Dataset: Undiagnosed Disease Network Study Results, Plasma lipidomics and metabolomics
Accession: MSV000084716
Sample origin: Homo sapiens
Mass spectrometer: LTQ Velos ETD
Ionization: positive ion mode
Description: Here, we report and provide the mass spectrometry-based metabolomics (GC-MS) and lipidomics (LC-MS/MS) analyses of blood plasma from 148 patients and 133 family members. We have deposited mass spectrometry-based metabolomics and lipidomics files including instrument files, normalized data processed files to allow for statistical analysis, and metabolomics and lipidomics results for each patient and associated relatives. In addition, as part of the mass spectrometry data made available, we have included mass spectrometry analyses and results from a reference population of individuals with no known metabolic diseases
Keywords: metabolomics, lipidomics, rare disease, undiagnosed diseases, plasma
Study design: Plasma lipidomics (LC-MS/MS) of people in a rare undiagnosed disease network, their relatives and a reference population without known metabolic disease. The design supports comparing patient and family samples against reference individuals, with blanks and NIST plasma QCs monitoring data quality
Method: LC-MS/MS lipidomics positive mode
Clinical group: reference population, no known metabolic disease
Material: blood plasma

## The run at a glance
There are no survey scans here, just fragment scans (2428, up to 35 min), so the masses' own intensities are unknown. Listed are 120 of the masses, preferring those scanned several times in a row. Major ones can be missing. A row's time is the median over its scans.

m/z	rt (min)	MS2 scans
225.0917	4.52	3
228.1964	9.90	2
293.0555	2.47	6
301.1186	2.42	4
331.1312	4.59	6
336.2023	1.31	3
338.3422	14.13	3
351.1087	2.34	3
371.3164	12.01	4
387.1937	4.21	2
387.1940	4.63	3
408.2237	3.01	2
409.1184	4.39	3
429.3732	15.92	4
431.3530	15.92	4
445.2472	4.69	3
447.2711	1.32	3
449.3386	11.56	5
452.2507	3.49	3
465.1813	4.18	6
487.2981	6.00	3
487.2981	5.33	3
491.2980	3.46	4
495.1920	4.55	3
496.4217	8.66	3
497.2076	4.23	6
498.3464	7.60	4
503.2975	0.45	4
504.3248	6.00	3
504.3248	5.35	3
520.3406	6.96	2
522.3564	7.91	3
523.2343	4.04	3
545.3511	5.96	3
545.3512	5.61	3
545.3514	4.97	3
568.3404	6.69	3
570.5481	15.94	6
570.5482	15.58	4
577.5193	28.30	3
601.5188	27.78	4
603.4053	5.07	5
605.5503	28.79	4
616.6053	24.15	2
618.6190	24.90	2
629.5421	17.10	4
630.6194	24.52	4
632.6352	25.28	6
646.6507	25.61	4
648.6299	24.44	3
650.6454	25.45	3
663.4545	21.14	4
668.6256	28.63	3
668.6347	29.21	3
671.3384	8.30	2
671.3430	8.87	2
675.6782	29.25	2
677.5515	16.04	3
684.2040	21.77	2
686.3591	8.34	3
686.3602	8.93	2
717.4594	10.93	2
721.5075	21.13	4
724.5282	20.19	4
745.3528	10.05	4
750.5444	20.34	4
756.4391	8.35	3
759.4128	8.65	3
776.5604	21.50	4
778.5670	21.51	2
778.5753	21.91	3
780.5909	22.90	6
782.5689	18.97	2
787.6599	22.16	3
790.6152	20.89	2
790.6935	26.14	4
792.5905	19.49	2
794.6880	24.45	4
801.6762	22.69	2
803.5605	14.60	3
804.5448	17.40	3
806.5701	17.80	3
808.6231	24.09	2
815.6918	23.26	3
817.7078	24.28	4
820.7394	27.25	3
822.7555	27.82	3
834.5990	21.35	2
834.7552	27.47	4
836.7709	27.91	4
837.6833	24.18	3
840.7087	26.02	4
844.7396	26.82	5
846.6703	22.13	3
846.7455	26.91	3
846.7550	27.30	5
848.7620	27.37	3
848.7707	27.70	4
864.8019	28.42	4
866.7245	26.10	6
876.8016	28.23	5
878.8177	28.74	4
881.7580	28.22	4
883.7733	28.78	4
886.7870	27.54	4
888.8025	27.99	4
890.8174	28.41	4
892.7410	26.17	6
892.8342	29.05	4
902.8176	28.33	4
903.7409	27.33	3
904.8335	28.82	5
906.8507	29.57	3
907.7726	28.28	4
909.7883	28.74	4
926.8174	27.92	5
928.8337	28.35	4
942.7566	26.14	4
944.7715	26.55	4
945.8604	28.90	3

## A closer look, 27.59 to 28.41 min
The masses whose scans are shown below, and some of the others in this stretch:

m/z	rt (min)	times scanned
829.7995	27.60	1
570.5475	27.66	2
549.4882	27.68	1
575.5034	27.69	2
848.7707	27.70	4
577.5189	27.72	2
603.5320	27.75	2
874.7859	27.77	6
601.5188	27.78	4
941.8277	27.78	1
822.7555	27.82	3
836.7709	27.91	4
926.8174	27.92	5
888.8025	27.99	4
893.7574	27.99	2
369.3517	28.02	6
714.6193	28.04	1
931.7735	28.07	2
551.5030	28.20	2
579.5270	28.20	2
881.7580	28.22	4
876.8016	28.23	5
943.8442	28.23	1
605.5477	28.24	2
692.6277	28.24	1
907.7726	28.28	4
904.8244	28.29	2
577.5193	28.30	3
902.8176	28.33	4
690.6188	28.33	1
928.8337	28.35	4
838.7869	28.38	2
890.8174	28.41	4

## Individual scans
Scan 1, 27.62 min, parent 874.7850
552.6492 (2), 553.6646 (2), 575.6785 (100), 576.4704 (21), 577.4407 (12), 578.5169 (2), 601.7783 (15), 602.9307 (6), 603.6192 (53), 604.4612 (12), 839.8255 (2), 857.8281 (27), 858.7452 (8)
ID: Best ion formula, uncertain: C55H104NO6+. A better scan would help confirm this.

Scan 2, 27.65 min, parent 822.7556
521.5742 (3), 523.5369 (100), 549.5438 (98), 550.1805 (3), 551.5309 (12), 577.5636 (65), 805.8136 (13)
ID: Best ion formula, uncertain: C51H100NO6+. A better scan would help confirm this.

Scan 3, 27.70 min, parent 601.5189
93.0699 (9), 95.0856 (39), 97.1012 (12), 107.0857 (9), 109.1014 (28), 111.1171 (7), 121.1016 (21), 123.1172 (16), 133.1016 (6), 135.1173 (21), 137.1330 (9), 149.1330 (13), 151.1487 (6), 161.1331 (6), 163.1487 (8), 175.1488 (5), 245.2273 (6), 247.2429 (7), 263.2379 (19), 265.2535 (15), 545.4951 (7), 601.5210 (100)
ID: C39H69O4+; most likely C39H70O5 as [M+H-H2O]+. No structure assigned.
Peak formulas, by exact mass:
93.0699: C7H9+
95.0856: C7H11+
97.1012: C7H13+
107.0857: C8H11+
109.1014: C8H13+
111.1171: C8H15+
121.1016: C9H13+
123.1172: C9H15+
133.1016: C10H13+
135.1173: C10H15+
137.1330: C10H17+
149.1330: C11H17+
151.1487: C11H19+
161.1331: C12H17+
163.1487: C12H19+
175.1488: C13H19+
245.2273: C18H29+
247.2429: C18H31+
263.2379: C18H31O+
265.2535: C18H33O+
545.4951: C36H65O3+ loss of C3H4O
601.5210: precursor

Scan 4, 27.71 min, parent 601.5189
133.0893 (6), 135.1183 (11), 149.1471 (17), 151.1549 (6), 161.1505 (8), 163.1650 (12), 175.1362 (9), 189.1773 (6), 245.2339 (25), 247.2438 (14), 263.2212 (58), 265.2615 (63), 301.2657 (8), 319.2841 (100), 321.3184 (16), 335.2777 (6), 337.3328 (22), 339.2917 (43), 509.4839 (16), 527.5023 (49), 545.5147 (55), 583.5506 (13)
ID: Best ion formula, uncertain: C39H69O4+. A better scan would help confirm this.

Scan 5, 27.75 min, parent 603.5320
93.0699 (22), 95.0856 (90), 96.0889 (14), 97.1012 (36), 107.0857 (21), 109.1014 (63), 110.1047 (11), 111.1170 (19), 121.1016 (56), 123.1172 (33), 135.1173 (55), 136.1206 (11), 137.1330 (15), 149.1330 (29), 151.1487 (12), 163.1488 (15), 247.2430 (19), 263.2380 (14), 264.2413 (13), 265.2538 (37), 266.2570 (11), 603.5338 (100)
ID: C39H71O4+; most likely C39H72O5 as [M+H-H2O]+. No structure assigned. Class: Glycerolipids.
Peak formulas, by exact mass:
93.0699: C7H9+
95.0856: C7H11+
97.1012: C7H13+
107.0857: C8H11+
109.1014: C8H13+
111.1170: C8H15+
121.1016: C9H13+
123.1172: C9H15+
135.1173: C10H15+
137.1330: C10H17+
149.1330: C11H17+
151.1487: C11H19+
163.1488: C12H19+
247.2430: C18H31+
263.2380: C18H31O+
265.2538: C18H33O+
603.5338: precursor

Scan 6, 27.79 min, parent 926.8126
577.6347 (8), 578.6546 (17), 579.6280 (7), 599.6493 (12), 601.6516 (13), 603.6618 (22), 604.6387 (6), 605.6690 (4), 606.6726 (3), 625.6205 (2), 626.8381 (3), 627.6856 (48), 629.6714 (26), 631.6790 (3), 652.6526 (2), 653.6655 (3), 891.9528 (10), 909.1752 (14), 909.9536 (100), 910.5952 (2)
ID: Best ion formula, uncertain: C59H106NO6+. The selected precursor is its M+2 isotope peak.

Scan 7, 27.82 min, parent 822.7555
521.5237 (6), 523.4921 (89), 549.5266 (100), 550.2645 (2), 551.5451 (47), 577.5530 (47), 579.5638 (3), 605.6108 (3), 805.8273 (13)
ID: The ion is C51H100NO6+. A better scan would help confirm this.

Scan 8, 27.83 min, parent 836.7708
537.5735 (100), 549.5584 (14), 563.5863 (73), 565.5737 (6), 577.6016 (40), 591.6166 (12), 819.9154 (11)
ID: Best ion formula, uncertain: C52H102NO6+. A better scan would help confirm this.

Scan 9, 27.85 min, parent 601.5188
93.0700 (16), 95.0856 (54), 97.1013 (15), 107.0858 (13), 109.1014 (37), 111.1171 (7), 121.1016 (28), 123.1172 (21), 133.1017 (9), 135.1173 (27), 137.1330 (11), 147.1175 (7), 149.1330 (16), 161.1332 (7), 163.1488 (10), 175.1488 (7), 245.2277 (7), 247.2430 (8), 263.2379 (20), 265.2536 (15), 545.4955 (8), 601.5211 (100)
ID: C39H69O4+; most likely C39H70O5 as [M+H-H2O]+. No structure assigned.
Peak formulas, by exact mass:
93.0700: C7H9+
95.0856: C7H11+
97.1013: C7H13+
107.0858: C8H11+
109.1014: C8H13+
111.1171: C8H15+
121.1016: C9H13+
123.1172: C9H15+
133.1017: C10H13+
135.1173: C10H15+
137.1330: C10H17+
147.1175: C11H15+
149.1330: C11H17+
161.1332: C12H17+
163.1488: C12H19+
175.1488: C13H19+
245.2277: C18H29+
247.2430: C18H31+
263.2379: C18H31O+
265.2536: C18H33O+
545.4955: C36H65O3+ loss of C3H4O
601.5211: precursor

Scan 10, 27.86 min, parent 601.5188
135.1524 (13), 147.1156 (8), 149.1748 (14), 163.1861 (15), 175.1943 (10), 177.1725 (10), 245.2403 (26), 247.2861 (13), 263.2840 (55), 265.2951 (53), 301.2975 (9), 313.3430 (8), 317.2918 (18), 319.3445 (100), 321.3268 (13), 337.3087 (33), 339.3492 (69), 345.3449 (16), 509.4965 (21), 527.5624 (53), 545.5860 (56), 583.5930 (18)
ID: Best ion formula, uncertain: C39H69O4+. A better scan would help confirm this.

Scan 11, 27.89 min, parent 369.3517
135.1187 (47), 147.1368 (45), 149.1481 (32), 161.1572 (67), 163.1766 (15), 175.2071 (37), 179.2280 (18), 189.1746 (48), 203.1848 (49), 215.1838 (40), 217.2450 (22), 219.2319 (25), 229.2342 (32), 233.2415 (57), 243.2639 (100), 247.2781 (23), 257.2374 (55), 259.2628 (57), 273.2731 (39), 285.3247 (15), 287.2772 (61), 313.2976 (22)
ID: Best ion formula, uncertain: C27H45+. A better scan would help confirm this. Some main peaks are unassigned, so the spectrum may be mixed.

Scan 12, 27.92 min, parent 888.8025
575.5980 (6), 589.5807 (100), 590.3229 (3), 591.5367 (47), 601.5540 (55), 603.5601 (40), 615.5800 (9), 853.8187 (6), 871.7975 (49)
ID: The ion is C56H106NO6+. Class: Glycerolipids. A better scan would help confirm this.
Peak formulas, by exact mass:
591.5367: C38H71O4+
603.5601: C39H73NO3+•
871.7975: C56H105NO5+•

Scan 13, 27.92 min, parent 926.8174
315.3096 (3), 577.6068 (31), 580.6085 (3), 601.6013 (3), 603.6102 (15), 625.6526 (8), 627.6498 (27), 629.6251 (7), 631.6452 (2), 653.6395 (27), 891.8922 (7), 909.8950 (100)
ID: Best ion formula, uncertain: C59H108NO6+. A better scan would help confirm this. Some main peaks are unassigned, so the spectrum may be mixed.

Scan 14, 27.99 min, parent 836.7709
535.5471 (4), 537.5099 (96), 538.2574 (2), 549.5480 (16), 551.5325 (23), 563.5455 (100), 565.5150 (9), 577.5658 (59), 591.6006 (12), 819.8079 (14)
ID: The ion is C52H102NO6+. A better scan would help confirm this.

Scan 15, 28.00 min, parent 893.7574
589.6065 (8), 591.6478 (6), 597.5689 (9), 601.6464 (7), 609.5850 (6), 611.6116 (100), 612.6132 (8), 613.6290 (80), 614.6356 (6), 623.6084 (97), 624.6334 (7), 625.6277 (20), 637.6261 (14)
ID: C56H102NaO6+; most likely C56H102O6 as [M+Na]+. No structure assigned. Class: Glycerolipids. A better scan would help confirm this.
Peak formulas, by exact mass:
609.5850: C39H77O4+
637.6261: C43H82NaO+

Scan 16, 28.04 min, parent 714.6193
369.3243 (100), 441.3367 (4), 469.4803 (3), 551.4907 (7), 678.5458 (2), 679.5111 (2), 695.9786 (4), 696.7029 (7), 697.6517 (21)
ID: Best ion formula, uncertain: C49H80NO2+. A better scan would help confirm this. Some main peaks are unassigned, so the spectrum may be mixed.

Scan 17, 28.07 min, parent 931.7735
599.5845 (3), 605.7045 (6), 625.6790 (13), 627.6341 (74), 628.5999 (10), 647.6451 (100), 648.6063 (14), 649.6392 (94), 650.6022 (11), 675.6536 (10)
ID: The ion is C59H104NaO6+. A better scan would help confirm this.

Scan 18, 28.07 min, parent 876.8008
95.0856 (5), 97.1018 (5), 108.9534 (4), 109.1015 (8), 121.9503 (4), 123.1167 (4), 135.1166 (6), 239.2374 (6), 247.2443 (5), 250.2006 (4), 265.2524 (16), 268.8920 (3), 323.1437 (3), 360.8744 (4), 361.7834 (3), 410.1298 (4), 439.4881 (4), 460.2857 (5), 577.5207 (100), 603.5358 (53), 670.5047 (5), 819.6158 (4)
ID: Level 3: TG 52:2 | C55H102O6 | [M+NH4]+.
Peak formulas, by exact mass:
95.0856: C7H11+
97.1018: C7H13+
109.1015: C8H13+
123.1167: C9H15+
135.1166: C10H15+
239.2374: C16H31O+
265.2524: C18H33O+
577.5207: C37H69O4+
603.5358: C39H71O4+

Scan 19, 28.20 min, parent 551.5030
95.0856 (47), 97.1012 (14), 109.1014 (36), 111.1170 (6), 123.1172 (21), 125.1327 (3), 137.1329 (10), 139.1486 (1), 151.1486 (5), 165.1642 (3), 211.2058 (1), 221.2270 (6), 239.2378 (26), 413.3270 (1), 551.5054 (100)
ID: The ion is C35H67O4+. Class: Glycerolipids.
Peak formulas, by exact mass:
95.0856: C7H11+
97.1012: C7H13+
109.1014: C8H13+
111.1170: C8H15+
123.1172: C9H15+
125.1327: C9H17+
137.1329: C10H17+
151.1486: C11H19+
165.1642: C12H21+
221.2270: C16H29+
239.2378: C16H31O+
551.5054: precursor

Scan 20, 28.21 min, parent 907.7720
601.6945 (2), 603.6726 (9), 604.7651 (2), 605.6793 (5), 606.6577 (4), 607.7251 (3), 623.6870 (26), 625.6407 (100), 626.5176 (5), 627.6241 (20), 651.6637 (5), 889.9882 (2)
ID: The ion is C54H103N2O8+.
Peak formulas, by exact mass:
625.6407: C43H81N2+

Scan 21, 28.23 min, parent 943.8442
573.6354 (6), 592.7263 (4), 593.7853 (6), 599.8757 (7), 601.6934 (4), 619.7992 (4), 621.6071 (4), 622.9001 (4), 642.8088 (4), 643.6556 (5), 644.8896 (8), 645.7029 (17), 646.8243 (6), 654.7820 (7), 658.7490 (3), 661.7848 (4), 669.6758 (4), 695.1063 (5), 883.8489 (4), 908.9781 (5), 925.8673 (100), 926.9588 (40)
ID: Best ion formula, uncertain: C59H111N2O6+. Another ion of the same compound would help confirm this.

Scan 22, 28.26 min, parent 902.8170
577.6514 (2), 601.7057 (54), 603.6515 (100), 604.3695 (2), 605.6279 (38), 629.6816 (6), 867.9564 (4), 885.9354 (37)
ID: The ion is C57H108NO6+. A better scan would help confirm this.

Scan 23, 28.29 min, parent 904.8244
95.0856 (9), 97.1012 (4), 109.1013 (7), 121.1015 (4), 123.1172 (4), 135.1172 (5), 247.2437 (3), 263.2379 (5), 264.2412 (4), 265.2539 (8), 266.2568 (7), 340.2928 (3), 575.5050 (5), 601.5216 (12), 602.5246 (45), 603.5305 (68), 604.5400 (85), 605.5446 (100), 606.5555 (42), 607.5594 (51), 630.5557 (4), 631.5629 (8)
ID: The ion is C57H108NO6+. The selected precursor is its M+2 isotope peak.

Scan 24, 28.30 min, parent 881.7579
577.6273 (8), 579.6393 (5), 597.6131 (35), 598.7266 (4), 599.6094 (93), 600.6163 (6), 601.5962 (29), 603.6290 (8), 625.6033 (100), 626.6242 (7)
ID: This mass peaks at the same time as that of scan 18, and together they fit one molecule, C55H102O6, as [M+NH4]+ there and [M+Na]+ here. That would make the ion C55H102NaO6+.

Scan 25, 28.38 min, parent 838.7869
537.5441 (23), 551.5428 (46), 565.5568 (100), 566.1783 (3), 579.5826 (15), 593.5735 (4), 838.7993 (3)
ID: C52H104NO6+; most likely C52H100O6 as [M+NH4]+. No structure assigned. Class: Glycerolipids.
Peak formulas, by exact mass:
551.5428: C36H71O3+
565.5568: C37H73O3+

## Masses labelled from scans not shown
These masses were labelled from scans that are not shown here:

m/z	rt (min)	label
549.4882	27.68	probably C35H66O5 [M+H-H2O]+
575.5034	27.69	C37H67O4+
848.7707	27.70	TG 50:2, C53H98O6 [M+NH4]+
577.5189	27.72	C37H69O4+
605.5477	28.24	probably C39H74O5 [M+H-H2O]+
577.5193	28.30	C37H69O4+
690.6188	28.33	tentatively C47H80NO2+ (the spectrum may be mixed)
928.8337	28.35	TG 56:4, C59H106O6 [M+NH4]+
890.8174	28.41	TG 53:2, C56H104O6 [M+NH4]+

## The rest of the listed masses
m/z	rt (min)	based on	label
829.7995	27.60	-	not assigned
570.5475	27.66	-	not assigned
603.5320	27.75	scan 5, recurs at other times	probably C39H72O5 [M+H-H2O]+ (perhaps background, or a peak's tail)
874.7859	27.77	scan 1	tentatively C55H104NO6+
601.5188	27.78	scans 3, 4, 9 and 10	probably C39H70O5 [M+H-H2O]+
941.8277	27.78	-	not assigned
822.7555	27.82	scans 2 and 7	tentatively C51H100NO6+
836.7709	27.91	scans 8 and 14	tentatively C52H102NO6+
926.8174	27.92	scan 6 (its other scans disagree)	perhaps an isotope peak of C59H106NO6+
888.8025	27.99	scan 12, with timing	probably [M+NH4]+ of the molecule that gives 893.7574 (C56H102O6)
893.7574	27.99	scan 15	probably C56H102O6 [M+Na]+
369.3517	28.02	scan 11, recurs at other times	tentatively C27H45+ (the spectrum may be mixed) (perhaps background, or a peak's tail)
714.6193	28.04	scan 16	tentatively C49H80NO2+ (the spectrum may be mixed)
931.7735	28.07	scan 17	probably C59H104NaO6+
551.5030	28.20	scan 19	C35H67O4+
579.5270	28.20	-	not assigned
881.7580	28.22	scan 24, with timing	probably [M+Na]+ of the molecule that gives 876.8016 (TG 52:2)
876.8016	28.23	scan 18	TG 52:2, C55H102O6 [M+NH4]+
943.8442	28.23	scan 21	tentatively C59H111N2O6+
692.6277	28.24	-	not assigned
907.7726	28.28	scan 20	C54H103N2O8+
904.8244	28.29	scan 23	perhaps an isotope peak of C57H108NO6+
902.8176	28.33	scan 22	probably C57H108NO6+
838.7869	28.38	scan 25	probably C52H100O6 [M+NH4]+

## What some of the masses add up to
- At 27.99 min, 2 masses probably come from one molecule, C56H102O6: 893.7574 [M+Na]+ and 888.8025 [M+NH4]+.
- At 28.23 min, 2 masses probably come from one molecule, TG 52:2 (C55H102O6): 876.8016 [M+NH4]+ and 881.7580 [M+Na]+.